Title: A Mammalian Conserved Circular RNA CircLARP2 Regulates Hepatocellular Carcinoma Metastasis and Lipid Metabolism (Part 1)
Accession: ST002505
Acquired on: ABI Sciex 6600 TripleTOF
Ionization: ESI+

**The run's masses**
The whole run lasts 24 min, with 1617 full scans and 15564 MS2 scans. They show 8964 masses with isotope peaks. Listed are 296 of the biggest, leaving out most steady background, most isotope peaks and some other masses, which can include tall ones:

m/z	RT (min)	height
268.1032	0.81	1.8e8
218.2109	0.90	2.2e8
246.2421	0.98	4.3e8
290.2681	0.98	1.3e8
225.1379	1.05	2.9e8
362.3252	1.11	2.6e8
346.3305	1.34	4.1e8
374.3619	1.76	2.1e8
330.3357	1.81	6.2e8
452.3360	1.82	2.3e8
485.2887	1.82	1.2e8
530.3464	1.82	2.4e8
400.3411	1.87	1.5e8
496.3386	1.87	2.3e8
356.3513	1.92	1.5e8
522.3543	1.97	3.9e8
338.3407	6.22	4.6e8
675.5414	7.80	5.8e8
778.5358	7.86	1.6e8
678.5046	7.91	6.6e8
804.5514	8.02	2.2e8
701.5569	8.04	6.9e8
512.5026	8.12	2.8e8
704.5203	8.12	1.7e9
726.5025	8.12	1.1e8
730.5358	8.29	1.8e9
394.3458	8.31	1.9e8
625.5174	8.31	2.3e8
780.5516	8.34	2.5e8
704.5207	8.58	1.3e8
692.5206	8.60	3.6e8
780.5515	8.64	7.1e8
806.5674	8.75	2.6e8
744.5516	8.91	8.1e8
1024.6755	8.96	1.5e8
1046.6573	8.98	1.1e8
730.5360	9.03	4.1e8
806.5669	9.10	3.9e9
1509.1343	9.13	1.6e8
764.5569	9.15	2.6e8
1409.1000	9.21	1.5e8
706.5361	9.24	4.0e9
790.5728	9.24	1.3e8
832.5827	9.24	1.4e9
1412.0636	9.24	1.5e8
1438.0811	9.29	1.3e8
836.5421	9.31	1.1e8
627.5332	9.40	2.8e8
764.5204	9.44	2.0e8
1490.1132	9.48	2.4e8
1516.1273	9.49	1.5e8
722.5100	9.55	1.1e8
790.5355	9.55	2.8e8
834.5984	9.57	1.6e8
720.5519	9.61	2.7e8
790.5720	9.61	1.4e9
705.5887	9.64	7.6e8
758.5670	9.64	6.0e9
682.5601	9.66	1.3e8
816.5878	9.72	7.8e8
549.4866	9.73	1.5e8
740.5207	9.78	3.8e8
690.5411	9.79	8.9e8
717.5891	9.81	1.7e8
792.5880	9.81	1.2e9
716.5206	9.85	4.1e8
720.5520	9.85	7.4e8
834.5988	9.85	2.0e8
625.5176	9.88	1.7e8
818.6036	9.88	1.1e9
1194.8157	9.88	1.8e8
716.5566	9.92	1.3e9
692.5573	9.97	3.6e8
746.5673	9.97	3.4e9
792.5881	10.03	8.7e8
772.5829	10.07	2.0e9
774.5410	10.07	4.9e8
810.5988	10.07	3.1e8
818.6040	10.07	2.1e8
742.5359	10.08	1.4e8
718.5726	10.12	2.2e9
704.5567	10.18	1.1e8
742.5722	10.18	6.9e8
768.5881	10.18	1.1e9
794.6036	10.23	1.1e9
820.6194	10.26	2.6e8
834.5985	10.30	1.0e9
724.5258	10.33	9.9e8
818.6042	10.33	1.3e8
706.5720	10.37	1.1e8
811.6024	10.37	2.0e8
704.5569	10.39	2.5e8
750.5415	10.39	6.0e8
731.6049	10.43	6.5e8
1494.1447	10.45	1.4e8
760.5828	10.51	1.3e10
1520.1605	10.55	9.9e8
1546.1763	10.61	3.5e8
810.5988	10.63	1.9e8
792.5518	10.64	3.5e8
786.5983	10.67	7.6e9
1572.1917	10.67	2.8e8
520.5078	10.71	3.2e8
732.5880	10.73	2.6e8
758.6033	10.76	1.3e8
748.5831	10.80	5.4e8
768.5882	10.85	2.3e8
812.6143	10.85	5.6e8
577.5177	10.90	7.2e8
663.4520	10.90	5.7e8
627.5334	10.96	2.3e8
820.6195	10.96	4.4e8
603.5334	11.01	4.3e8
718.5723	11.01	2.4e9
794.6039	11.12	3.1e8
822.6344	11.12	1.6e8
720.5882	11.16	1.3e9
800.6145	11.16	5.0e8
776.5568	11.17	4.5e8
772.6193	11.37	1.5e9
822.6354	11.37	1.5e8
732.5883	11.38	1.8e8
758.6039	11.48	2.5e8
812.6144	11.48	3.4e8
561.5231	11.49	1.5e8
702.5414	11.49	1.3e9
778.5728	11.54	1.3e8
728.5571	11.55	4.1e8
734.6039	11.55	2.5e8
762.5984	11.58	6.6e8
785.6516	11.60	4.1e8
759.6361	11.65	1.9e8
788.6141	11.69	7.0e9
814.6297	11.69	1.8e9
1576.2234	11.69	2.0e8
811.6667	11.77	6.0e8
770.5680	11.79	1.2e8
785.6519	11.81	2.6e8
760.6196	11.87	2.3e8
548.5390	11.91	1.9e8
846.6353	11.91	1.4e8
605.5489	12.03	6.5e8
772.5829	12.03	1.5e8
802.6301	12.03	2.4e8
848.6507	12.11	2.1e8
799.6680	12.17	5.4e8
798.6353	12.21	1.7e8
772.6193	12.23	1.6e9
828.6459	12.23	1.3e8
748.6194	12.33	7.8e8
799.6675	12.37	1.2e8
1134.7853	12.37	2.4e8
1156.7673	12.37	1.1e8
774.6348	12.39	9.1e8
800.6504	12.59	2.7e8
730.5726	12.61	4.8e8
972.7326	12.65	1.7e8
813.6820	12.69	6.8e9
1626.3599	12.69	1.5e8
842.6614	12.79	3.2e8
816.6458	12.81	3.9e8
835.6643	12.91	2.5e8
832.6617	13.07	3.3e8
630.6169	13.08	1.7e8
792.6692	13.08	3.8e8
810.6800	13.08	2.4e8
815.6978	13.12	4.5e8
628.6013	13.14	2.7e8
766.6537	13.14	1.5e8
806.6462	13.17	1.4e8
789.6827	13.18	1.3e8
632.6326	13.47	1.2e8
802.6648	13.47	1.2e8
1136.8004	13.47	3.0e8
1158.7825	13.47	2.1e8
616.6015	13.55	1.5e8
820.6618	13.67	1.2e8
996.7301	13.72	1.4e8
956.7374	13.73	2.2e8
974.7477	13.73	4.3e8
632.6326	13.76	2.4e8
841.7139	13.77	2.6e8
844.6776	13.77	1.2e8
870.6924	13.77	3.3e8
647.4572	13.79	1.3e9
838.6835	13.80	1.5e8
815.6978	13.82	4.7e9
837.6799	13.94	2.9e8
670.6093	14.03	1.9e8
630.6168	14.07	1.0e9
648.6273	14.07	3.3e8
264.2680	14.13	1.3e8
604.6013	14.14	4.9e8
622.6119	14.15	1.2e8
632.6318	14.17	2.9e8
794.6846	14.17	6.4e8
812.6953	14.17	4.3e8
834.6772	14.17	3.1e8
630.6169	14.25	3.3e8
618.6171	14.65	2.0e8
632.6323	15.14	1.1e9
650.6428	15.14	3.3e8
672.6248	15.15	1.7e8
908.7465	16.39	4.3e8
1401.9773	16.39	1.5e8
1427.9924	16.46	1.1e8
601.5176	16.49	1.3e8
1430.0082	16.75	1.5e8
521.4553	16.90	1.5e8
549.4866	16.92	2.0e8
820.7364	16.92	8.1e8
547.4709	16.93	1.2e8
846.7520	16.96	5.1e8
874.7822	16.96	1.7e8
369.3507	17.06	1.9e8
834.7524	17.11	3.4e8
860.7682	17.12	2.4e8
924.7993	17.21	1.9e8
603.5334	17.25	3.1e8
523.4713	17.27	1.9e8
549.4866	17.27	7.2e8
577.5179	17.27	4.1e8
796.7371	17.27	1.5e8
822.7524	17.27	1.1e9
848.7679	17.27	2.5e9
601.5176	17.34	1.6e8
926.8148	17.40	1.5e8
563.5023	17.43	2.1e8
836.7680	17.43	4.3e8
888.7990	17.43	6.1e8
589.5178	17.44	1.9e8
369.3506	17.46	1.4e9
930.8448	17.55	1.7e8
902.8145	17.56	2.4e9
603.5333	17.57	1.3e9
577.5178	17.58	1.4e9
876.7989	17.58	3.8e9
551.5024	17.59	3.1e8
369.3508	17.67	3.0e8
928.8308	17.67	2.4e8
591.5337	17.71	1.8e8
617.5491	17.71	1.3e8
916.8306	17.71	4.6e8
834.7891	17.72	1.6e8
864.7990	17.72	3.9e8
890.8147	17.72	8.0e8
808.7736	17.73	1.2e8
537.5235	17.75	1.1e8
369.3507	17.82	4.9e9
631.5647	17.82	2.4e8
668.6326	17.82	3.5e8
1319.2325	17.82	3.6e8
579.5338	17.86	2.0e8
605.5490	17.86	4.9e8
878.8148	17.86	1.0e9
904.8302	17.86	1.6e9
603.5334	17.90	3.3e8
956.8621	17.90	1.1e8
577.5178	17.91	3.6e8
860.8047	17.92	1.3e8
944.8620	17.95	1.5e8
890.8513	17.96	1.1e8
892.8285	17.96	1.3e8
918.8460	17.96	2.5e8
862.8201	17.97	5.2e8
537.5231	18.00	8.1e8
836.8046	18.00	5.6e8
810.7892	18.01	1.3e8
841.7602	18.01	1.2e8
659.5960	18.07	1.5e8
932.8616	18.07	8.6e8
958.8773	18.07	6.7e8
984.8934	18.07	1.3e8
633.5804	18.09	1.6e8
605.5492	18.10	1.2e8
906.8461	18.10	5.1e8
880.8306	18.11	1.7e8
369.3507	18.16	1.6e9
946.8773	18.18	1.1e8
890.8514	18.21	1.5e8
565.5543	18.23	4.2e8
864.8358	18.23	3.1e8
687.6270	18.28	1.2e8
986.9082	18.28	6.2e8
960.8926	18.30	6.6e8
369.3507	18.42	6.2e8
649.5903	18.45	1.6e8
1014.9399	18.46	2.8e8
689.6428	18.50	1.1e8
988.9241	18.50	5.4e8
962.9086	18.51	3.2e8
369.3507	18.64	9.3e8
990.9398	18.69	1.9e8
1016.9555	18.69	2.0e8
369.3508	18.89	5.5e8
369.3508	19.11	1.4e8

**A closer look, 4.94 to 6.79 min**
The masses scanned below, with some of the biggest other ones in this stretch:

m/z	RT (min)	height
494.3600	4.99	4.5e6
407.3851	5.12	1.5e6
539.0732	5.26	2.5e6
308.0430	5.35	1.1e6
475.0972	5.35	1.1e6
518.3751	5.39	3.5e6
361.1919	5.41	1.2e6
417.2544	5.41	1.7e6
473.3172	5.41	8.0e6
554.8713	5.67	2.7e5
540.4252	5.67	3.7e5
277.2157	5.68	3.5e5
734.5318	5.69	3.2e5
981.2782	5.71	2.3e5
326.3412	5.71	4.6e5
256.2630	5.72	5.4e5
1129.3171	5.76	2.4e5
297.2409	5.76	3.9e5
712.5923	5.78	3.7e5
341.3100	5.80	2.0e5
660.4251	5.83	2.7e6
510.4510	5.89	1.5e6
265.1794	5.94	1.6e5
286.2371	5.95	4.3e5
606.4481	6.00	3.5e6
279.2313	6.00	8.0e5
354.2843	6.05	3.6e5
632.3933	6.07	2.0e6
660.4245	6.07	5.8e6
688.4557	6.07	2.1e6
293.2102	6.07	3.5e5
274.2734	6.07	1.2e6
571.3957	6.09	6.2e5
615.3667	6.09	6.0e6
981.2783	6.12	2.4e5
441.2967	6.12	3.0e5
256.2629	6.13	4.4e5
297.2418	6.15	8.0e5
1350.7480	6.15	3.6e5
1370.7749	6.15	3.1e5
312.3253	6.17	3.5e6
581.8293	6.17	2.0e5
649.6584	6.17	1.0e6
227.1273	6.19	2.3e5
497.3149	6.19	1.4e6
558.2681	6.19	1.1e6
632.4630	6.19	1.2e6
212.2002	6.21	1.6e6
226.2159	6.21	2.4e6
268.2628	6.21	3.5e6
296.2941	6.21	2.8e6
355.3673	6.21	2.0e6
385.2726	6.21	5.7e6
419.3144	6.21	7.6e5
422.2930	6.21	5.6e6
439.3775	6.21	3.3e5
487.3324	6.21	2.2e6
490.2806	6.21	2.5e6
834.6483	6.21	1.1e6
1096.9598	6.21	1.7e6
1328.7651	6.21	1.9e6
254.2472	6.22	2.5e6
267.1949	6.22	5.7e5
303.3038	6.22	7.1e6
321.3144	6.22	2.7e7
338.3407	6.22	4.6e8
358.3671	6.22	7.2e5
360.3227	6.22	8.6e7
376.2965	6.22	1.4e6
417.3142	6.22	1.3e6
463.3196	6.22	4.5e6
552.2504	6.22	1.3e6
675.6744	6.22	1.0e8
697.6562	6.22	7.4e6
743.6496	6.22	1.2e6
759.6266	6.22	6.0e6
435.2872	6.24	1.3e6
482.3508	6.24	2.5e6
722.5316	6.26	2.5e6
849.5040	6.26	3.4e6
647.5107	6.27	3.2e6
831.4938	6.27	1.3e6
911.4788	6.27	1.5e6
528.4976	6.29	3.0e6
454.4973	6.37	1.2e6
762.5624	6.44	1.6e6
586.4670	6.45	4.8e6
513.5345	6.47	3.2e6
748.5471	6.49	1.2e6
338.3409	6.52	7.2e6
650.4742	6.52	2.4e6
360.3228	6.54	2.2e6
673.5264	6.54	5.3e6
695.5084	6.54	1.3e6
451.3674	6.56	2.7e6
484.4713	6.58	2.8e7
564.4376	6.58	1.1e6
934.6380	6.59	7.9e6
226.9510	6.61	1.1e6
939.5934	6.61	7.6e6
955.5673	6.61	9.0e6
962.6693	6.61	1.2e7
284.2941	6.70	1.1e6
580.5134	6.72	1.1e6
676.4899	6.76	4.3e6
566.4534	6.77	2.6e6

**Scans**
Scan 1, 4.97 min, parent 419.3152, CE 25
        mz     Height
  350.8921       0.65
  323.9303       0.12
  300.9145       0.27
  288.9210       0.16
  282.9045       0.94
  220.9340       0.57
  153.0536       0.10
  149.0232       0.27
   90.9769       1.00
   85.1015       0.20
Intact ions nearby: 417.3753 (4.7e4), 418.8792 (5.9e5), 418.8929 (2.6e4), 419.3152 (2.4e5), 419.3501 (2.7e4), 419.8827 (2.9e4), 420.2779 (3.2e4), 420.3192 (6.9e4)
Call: The ion is C26H43O4+. Much of the strong signal is not assigned to this ion. The spectrum may be mixed.

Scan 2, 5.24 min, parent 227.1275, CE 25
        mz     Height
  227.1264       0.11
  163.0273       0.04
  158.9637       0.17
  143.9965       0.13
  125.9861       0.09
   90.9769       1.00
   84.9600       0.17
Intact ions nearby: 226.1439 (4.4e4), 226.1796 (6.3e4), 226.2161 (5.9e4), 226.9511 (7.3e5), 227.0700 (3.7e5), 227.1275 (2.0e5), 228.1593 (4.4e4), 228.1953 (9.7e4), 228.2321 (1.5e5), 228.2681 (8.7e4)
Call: Ion formula probably C12H19O4+. Another ion of the same compound would help confirm this. Much of the strong signal is not assigned to this ion. The spectrum may be mixed.

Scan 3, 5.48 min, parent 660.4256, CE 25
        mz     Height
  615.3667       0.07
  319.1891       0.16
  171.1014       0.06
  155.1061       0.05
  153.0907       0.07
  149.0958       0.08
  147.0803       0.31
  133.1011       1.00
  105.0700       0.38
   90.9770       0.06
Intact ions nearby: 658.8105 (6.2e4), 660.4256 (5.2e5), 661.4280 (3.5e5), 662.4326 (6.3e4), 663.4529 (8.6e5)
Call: By mass alone: 171.1014 C9H15O3+, 149.0958 C10H13O+, 133.1011 C10H13+, 105.0700 C8H9+. Ranked ion formulas (unconfirmed): C41H58NO6+ 0.20.

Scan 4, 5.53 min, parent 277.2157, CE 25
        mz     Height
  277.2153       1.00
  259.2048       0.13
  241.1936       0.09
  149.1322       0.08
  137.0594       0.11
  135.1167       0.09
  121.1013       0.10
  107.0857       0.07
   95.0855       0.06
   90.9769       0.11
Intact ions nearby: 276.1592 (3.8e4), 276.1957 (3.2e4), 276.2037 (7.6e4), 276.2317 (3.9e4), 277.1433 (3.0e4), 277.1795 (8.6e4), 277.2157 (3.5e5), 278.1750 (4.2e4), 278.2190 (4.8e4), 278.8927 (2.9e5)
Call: The ion is C18H29O2+. Confidence 1.00.
Peak assignments: 277.2153: C18H29O2+ (precursor); 149.1322: C11H17+; 137.0594: C8H9O2+; 135.1167: C10H15+; 121.1013: C9H13+; 107.0857: C8H11+; 95.0855: C7H11+

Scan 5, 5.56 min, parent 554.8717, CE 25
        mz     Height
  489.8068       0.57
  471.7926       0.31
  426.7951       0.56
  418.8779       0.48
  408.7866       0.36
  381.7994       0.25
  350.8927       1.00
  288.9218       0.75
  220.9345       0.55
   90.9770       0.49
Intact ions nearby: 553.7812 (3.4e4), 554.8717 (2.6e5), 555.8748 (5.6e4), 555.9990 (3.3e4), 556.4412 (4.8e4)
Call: Reads as inorganic or metal-containing ion. Confidence 0.80.

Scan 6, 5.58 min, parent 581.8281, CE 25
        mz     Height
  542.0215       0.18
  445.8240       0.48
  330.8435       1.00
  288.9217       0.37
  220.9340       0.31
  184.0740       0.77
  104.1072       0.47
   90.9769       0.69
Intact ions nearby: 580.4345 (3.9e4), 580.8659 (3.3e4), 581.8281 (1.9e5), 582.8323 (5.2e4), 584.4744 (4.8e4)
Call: Reads as inorganic or metal-containing ion. Confidence 0.65.

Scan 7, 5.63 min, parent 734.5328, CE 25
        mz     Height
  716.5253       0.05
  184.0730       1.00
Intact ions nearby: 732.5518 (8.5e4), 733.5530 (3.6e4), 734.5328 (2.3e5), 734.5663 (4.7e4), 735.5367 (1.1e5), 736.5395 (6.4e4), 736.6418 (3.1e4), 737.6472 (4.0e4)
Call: Ion C39H77NO9P+, likely [M+H]+ of C39H76NO9P; structure open. Confidence 0.98.
Peak assignments: 716.5253: C39H75NO8P+; 184.0730: C5H15NO4P+

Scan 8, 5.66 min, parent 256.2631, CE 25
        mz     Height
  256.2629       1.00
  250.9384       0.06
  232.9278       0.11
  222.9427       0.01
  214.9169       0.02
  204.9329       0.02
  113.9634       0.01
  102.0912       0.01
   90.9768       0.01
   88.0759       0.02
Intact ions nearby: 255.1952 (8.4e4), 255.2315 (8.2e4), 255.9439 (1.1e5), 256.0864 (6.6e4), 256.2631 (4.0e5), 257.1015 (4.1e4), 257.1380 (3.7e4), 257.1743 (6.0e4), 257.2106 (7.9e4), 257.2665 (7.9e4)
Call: Ion formula probably C16H34NO+. This spectrum alone may not be enough to confirm it.

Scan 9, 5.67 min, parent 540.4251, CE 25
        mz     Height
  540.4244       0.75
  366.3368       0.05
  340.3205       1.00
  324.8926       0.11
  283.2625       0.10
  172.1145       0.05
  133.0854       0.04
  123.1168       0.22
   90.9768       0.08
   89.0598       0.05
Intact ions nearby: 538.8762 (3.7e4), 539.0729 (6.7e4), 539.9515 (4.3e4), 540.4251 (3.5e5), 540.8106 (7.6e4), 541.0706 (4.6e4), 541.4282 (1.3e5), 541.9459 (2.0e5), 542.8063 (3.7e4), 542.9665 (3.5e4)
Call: Ion formula probably C31H58NO6+. This spectrum alone may not be enough to confirm it. Confidence 0.68.
Peak assignments: 540.4244: C31H58NO6+ (precursor); 366.3368: C23H44NO2+; 340.3205: C21H42NO2+; 283.2625: C18H35O2+; 123.1168: C9H15+

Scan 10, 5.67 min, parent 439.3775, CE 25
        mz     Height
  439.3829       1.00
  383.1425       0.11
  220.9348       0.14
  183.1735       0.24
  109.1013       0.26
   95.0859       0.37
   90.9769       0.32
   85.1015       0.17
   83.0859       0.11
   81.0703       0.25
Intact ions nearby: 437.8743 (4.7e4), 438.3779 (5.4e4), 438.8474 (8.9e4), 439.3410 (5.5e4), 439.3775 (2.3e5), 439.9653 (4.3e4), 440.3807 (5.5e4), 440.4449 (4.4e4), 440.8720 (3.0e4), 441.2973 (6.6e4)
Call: By mass alone: 109.1013 C8H13+, 95.0859 C7H11+, 85.1015 C6H13+, 83.0859 C6H11+, 81.0703 C6H9+.

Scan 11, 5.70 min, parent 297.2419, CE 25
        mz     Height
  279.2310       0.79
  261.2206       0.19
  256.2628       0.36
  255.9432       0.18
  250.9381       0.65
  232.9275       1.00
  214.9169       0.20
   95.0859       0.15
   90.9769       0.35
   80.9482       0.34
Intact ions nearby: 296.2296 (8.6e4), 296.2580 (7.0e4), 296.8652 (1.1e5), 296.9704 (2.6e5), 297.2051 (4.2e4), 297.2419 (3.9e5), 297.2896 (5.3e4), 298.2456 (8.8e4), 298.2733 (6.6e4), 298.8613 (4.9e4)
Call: The ion is C18H33O3+. Much of the strong signal is not assigned to this ion. The spectrum may be mixed.

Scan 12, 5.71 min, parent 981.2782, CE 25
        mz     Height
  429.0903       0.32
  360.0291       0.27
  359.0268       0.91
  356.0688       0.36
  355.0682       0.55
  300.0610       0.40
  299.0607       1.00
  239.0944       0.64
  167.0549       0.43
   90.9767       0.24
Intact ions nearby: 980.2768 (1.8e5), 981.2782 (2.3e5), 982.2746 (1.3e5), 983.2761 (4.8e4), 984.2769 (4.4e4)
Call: Reads as siloxane background ion. Confidence 0.95.

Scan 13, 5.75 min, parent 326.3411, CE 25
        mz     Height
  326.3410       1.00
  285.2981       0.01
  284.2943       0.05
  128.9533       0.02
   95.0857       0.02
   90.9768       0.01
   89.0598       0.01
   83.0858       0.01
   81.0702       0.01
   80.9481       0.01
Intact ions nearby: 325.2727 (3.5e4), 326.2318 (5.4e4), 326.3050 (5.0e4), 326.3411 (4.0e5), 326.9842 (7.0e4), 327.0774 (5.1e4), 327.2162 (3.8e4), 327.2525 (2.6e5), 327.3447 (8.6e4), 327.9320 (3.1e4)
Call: Ion formula probably C21H44NO+. This scan alone may not settle the call.

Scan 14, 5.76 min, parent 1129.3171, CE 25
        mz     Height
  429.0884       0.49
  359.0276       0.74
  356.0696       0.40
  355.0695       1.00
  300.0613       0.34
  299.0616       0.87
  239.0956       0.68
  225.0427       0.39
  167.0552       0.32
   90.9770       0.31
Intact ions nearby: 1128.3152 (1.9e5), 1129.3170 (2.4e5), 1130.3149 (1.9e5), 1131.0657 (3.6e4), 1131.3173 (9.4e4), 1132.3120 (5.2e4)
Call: Reads as siloxane background ion. Confidence 0.95.

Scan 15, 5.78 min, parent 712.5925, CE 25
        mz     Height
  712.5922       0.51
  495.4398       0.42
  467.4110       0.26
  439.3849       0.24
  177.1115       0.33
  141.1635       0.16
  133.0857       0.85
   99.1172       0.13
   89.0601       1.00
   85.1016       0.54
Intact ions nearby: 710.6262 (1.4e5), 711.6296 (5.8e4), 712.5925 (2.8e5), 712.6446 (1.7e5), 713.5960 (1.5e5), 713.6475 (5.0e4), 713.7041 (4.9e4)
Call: Ion formula probably C38H82NO10+. Confidence 0.57.
Candidates for C38H78O10 [M+NH4]+, with the chance of each: CCCCCCCCCCCCCCCCCCCCOCCOCCOCCOCCOCCOCCOCCOCCOCCO (in silico) 0.12; CCCCCCCCCCOCCOCCOCCOCCOCCOCCOCCOCCOCCOCCCCCCCCCC 0.04; something else 0.84
Peak assignments: 712.5922: C38H82NO10+ (precursor); 141.1635: C10H21+; 99.1172: C7H15+; 85.1016: C6H13+

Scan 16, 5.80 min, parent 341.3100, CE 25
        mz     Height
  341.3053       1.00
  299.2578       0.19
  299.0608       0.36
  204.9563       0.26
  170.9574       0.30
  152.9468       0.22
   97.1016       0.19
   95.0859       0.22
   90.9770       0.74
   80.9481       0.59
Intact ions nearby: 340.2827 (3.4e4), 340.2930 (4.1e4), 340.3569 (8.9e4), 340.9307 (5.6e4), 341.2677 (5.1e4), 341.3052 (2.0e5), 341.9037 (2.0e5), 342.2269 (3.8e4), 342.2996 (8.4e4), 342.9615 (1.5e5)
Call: By mass alone: 97.1016 C7H13+, 95.0859 C7H11+.

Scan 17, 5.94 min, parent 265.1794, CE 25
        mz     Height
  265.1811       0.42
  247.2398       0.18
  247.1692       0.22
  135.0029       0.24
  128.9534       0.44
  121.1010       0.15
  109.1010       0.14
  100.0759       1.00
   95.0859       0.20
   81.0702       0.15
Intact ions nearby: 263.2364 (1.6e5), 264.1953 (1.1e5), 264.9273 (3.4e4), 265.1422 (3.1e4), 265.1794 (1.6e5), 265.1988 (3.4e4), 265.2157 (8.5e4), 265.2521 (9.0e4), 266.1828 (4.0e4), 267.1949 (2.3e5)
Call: Ion formula probably C16H25O3+. This spectrum alone may not be enough to confirm it. The spectrum may be mixed.

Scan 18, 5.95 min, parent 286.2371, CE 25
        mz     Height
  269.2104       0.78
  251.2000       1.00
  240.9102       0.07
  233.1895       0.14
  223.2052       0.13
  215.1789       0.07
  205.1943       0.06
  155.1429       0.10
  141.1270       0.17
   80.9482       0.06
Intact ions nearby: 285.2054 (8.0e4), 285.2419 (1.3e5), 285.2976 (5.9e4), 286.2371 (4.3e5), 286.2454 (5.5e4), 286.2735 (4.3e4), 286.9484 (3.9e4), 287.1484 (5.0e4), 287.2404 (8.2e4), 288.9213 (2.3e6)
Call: Ion C16H32NO3+, likely [M+NH4]+ of C16H28O3; structure open. Confidence 0.84.
Peak assignments: 269.2104: C16H29O3+; 251.2000: C16H27O2+; 233.1895: C16H25O+; 223.2052: C15H27O+; 215.1789: C16H23+; 205.1943: C15H25+; 155.1429: C10H19O+; 141.1270: C9H17O+

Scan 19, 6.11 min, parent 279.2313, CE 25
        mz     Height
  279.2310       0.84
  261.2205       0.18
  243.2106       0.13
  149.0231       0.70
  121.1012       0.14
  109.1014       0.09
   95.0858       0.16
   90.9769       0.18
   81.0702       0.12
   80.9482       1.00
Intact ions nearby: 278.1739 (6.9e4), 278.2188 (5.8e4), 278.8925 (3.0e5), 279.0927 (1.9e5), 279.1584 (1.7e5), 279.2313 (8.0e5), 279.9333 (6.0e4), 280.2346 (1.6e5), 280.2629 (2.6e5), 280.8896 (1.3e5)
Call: The ion is C18H31O2+.

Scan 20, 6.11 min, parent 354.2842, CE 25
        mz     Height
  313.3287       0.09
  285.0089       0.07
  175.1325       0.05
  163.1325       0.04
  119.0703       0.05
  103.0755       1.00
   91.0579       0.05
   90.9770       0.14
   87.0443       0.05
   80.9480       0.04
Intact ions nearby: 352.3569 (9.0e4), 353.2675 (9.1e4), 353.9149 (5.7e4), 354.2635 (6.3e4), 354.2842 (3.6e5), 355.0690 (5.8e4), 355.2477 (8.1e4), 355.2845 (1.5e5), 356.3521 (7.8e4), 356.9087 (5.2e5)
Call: Ion formula probably C17H40NO6+. Confidence 0.67.
Candidates for C17H36O6 [M+NH4]+, with the chance of each: CCCCOCCOCCOCOCCOCCOCCCC 0.33; something else 0.67
Peak assignments: 175.1325: C9H19O3+; 163.1325: C8H19O3+; 119.0703: C5H11O3+; 103.0755: C5H11O2+; 87.0443: C4H7O2+

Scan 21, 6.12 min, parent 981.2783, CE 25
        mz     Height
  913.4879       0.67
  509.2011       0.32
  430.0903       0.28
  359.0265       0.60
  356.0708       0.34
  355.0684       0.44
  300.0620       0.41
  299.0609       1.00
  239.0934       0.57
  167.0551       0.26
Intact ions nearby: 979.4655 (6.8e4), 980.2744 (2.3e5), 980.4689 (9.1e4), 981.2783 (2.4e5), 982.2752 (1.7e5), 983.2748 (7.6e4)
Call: Reads as siloxane background ion. Confidence 0.95.

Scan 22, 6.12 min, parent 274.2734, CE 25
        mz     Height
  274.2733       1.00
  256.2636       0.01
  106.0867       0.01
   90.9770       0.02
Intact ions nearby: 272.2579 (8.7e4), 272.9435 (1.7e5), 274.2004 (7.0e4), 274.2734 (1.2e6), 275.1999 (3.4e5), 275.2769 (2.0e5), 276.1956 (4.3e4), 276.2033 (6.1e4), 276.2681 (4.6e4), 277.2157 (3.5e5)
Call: The ion is C16H36NO2+. Confidence 0.98.
Peak assignments: 274.2733: C16H36NO2+ (precursor); 256.2636: C16H34NO+; 106.0867: C4H12NO2+

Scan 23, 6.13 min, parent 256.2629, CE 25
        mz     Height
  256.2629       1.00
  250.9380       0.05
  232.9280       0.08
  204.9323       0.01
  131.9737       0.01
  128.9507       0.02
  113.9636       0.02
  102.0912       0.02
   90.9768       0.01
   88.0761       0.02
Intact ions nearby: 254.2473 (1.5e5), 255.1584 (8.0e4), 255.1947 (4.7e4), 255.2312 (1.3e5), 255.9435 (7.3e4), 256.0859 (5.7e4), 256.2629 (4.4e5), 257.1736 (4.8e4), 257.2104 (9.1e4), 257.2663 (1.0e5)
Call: Ion formula probably C16H34NO+. This spectrum alone may not be enough to confirm it.

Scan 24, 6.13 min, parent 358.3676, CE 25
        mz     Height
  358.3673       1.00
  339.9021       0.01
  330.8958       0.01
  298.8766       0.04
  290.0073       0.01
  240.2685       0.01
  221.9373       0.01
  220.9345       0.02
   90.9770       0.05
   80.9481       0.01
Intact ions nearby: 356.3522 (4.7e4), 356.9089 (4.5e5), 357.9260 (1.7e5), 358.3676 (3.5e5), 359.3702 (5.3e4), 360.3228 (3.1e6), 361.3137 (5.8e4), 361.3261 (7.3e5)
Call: Ion formula probably C22H48NO2+. This scan alone may not settle the call.

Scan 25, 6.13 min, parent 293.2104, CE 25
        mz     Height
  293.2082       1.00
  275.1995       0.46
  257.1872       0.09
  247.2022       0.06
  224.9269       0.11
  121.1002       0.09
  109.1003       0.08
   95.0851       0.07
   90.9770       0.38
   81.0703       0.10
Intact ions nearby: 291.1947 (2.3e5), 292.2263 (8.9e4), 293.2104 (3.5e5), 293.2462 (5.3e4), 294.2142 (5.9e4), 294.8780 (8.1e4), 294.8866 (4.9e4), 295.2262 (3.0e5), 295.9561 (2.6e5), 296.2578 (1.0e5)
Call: Losses from the precursor: H2O to 275.1995. By mass alone: 81.0703 C6H9+.

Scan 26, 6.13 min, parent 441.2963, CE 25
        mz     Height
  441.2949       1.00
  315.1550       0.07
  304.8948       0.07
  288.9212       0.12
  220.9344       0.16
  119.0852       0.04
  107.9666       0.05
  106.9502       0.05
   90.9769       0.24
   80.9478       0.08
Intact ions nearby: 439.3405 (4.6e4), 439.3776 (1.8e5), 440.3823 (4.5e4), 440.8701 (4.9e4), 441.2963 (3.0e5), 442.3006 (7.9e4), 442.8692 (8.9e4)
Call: By mass alone: 119.0852 C9H11+.

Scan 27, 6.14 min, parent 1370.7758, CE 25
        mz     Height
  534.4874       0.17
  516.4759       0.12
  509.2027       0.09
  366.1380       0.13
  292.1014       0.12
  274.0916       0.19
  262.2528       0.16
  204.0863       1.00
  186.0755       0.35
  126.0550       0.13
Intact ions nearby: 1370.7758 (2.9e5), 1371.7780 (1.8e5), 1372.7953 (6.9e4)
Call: By mass alone: 126.0550 C6H8NO2+.

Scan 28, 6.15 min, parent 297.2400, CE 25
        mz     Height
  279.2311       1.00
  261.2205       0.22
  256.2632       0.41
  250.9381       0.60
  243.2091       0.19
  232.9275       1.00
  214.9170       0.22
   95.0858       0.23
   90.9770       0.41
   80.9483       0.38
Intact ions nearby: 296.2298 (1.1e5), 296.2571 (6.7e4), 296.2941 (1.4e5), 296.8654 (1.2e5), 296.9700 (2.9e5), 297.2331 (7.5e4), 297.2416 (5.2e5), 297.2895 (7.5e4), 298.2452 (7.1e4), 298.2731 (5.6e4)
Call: Losses from the precursor: H2O to 279.2311. By mass alone: 95.0858 C7H11+. The spectrum may be mixed.

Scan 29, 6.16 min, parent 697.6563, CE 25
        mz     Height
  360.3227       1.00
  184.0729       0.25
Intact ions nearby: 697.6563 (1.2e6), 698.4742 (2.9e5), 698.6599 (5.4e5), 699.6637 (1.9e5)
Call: The ion is C44H86N2NaO2+. Another ion of the same compound would help confirm this.

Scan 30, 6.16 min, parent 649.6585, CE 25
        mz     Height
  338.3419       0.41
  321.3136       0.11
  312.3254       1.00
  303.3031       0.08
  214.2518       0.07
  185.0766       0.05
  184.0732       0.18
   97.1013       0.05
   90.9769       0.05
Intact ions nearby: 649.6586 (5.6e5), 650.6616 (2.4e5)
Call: Ion formula probably C42H85N2O2+. Confidence 0.62.
Peak assignments: 338.3419: C22H44NO+; 312.3254: C20H42NO+; 97.1013: C7H13+

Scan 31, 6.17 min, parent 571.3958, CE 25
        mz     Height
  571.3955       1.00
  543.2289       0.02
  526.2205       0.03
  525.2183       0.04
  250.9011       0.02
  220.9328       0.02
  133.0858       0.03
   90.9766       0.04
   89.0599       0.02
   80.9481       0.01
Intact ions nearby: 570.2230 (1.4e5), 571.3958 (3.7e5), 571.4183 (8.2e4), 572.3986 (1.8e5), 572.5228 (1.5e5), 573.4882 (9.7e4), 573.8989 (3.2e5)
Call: By mass alone: 133.0858 C6H13O3+, 89.0599 C4H9O2+.

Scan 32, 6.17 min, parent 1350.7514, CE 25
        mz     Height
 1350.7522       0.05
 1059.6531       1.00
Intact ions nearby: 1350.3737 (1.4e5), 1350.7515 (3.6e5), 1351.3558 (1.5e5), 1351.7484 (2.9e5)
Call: Tentatively GM2 d20:1/12:0, CCCCCCCCCCCCCCCC=CC(O)C(COC1OC(CO)C(OC2OC(CO)C(OC3OC(CO)C(O)C(O)C3NC(C)=O)C(OC3(C(=O)O)CC(O)C(NC(C)=O)C(C(O)C(O)CO)O3)C2O)C(O)C1O)NC(=O)CCCCCCCCCCC or a related isomer (C63H113N3O26, [M+Na]+). Confidence 0.51. Likely class: Sphingolipids. Another ion of the same compound would help confirm this.

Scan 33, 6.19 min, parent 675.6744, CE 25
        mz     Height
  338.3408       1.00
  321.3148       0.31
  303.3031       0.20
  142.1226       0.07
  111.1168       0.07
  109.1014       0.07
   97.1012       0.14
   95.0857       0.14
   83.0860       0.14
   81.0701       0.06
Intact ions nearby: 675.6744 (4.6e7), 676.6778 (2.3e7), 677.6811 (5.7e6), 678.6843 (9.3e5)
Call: The ion is C44H87N2O2+.

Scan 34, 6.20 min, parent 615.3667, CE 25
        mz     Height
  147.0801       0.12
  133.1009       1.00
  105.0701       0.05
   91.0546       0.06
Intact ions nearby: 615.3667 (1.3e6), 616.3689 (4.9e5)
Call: Ranked ion formulas (unconfirmed): C39H51O6+ 0.87. If right, neutral C39H50O6, [M+H]+. Under C39H51O6+: fragment formulas: 147.0801 C10H11O+, 133.1009 C10H13+, 105.0701 C8H9+, 91.0546 C7H7+.

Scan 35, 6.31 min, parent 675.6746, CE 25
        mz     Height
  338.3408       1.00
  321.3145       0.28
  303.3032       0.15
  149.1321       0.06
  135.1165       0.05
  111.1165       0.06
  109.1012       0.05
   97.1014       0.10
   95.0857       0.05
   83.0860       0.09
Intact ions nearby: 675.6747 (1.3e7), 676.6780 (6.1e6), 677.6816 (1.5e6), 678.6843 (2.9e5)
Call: The ion is C44H87N2O2+.

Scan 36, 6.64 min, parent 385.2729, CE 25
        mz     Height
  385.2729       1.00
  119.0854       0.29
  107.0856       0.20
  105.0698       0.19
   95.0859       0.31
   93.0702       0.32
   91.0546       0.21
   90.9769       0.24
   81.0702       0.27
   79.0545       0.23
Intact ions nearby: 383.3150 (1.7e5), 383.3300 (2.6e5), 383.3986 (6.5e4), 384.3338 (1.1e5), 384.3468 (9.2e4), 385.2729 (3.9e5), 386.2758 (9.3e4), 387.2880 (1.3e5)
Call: The ion is C25H37O3+. Confidence 1.00.
Peak assignments: 385.2729: C25H37O3+ (precursor); 119.0854: C9H11+; 107.0856: C8H11+; 105.0698: C8H9+; 95.0859: C7H11+; 93.0702: C7H9+; 91.0546: C7H7+; 81.0702: C6H9+; 79.0545: C6H7+

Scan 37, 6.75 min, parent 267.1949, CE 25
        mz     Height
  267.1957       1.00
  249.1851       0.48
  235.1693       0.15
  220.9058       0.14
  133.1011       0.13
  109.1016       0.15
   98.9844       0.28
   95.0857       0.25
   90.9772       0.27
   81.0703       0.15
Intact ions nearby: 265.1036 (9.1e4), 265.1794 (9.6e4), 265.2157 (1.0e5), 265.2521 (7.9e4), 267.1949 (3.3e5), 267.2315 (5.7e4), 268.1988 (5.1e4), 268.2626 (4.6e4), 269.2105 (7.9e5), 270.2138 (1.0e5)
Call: The ion is C16H27O3+. Confidence 0.94.
Peak assignments: 267.1957: C16H27O3+ (precursor); 249.1851: C16H25O2+; 235.1693: C15H23O2+; 133.1011: C10H13+; 109.1016: C8H13+; 95.0857: C7H11+; 81.0703: C6H9+

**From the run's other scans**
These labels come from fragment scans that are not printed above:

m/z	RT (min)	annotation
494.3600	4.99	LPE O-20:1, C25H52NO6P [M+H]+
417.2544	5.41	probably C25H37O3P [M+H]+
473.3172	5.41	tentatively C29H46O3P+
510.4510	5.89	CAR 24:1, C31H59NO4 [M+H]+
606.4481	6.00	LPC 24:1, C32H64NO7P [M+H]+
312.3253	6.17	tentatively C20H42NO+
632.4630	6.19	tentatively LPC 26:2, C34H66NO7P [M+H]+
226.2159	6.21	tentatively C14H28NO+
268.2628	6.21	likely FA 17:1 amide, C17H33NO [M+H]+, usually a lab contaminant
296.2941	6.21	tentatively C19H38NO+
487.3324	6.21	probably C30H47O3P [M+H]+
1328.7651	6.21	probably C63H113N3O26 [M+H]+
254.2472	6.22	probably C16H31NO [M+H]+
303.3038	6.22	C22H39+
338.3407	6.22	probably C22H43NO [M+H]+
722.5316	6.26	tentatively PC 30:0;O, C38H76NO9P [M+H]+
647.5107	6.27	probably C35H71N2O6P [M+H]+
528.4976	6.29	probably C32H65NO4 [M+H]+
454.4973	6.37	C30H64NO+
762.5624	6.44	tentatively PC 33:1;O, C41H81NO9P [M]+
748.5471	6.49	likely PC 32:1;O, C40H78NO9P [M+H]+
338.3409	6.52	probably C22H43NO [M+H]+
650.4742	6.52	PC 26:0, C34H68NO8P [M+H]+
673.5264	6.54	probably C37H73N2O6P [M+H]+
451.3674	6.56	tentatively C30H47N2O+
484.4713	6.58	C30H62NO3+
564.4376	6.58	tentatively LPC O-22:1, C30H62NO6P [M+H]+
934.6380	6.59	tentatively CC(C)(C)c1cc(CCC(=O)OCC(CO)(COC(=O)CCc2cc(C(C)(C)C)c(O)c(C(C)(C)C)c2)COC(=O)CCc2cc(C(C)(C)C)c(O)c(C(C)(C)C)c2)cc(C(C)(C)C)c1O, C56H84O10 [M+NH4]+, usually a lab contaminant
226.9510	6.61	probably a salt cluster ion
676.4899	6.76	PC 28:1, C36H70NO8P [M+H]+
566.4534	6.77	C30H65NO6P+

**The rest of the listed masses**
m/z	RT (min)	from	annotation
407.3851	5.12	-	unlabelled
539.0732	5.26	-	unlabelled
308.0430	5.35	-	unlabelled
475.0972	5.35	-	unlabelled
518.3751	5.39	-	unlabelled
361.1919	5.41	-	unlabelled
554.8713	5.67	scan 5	probably an inorganic or metal-containing ion
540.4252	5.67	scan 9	tentatively C31H58NO6+
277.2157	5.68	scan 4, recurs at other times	C18H29O2+ (perhaps background, or a peak's tail)
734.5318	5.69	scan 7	probably C39H76NO9P [M+H]+
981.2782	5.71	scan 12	probably a siloxane background ion
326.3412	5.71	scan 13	tentatively C21H44NO+
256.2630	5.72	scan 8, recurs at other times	tentatively C16H34NO+ (perhaps background, or a peak's tail)
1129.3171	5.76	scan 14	probably a siloxane background ion
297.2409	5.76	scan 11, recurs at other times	probably C18H33O3+ (the spectrum may be mixed) (perhaps background, or a peak's tail)
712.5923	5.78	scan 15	tentatively C38H82NO10+
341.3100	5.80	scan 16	unlabelled
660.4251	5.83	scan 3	unlabelled
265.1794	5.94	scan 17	tentatively C16H25O3+ (the spectrum may be mixed)
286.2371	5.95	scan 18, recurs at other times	probably C16H28O3 [M+NH4]+ (perhaps background, or a peak's tail)
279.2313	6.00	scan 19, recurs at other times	probably C18H31O2+ (perhaps background, or a peak's tail)
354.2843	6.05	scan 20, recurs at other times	tentatively C17H40NO6+ (perhaps background, or a peak's tail)
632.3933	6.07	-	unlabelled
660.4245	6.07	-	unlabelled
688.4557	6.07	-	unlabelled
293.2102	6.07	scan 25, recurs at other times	unlabelled (perhaps background, or a peak's tail)
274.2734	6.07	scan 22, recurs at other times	C16H36NO2+ (perhaps background, or a peak's tail)
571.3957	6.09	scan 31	unlabelled
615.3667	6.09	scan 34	unlabelled
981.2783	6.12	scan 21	probably a siloxane background ion
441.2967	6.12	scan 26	unlabelled
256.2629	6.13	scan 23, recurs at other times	tentatively C16H34NO+ (perhaps background, or a peak's tail)
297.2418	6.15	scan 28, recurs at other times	unlabelled (perhaps background, or a peak's tail)
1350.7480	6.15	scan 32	tentatively GM2 d20:1/12:0 or an isomer, C63H113N3O26 [M+Na]+
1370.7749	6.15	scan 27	unlabelled
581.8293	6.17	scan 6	probably an inorganic or metal-containing ion
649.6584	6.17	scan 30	tentatively C42H85N2O2+
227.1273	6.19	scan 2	tentatively C12H19O4+ (the spectrum may be mixed)
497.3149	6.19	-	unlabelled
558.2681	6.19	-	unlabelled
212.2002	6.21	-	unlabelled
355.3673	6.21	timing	probably [M+NH4]+ of the molecule that gives 338.3407 (C22H43NO)
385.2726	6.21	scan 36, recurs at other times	C25H37O3+ (perhaps background, or a peak's tail)
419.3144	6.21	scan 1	probably C26H43O4+ (the spectrum may be mixed)
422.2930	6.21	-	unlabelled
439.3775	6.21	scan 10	unlabelled
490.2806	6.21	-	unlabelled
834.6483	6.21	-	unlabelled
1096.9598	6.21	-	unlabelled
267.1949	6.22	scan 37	C16H27O3+
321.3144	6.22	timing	probably [M+H-NH3]+ of the molecule that gives 338.3407 (C22H43NO)
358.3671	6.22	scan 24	tentatively C22H48NO2+
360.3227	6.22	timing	probably [M+Na]+ of the molecule that gives 338.3407 (C22H43NO)
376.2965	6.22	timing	probably [M+K]+ of the molecule that gives 338.3407 (C22H43NO)
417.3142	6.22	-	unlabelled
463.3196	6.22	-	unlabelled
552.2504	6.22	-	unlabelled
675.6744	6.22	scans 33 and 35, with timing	probably [2M+H]+ of the molecule that gives 338.3407 (C22H43NO)
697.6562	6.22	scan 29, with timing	probably [2M+Na]+ of the molecule that gives 338.3407 (C22H43NO)
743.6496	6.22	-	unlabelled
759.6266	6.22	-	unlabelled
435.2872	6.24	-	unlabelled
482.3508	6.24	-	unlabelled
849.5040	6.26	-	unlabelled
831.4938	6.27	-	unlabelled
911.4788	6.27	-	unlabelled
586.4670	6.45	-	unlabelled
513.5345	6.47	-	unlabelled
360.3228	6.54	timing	probably [M+Na]+ of the molecule that gives 338.3409 (C22H43NO)
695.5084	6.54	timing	probably [M+Na]+ of the molecule that gives 673.5264 (C37H73N2O6P)
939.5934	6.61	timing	probably [M+Na]+ of the molecule that gives 934.6380 (C56H84O10), usually a lab contaminant
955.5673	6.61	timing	probably [M+K]+ of the molecule that gives 934.6380 (C56H84O10), usually a lab contaminant
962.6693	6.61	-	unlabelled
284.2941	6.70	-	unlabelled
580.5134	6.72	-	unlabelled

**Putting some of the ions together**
- At 6.22 min, 7 masses probably come from one molecule, C22H43NO: 338.3407 [M+H]+, 360.3227 [M+Na]+, 355.3673 [M+NH4]+, 376.2965 [M+K]+, 675.6744 [2M+H]+, 697.6562 [2M+Na]+ and 321.3144 [M+H-NH3]+.
- At 6.52 min, 2 masses probably come from one molecule, C22H43NO: 338.3409 [M+H]+ and 360.3228 [M+Na]+.
- At 6.54 min, 2 masses probably come from one molecule, C37H73N2O6P: 673.5264 [M+H]+ and 695.5084 [M+Na]+.
- At 6.59 min, 3 masses probably come from one molecule, tentatively CC(C)(C)c1cc(CCC(=O)OCC(CO)(COC(=O)CCc2cc(C(C)(C)C)c(O)c(C(C)(C)C)c2)COC(=O)CCc2cc(C(C)(C)C)c(O)c(C(C)(C)C)c2)cc(C(C)(C)C)c1O (C56H84O10), usually a lab contaminant: 934.6380 [M+NH4]+, 939.5934 [M+Na]+ and 955.5673 [M+K]+.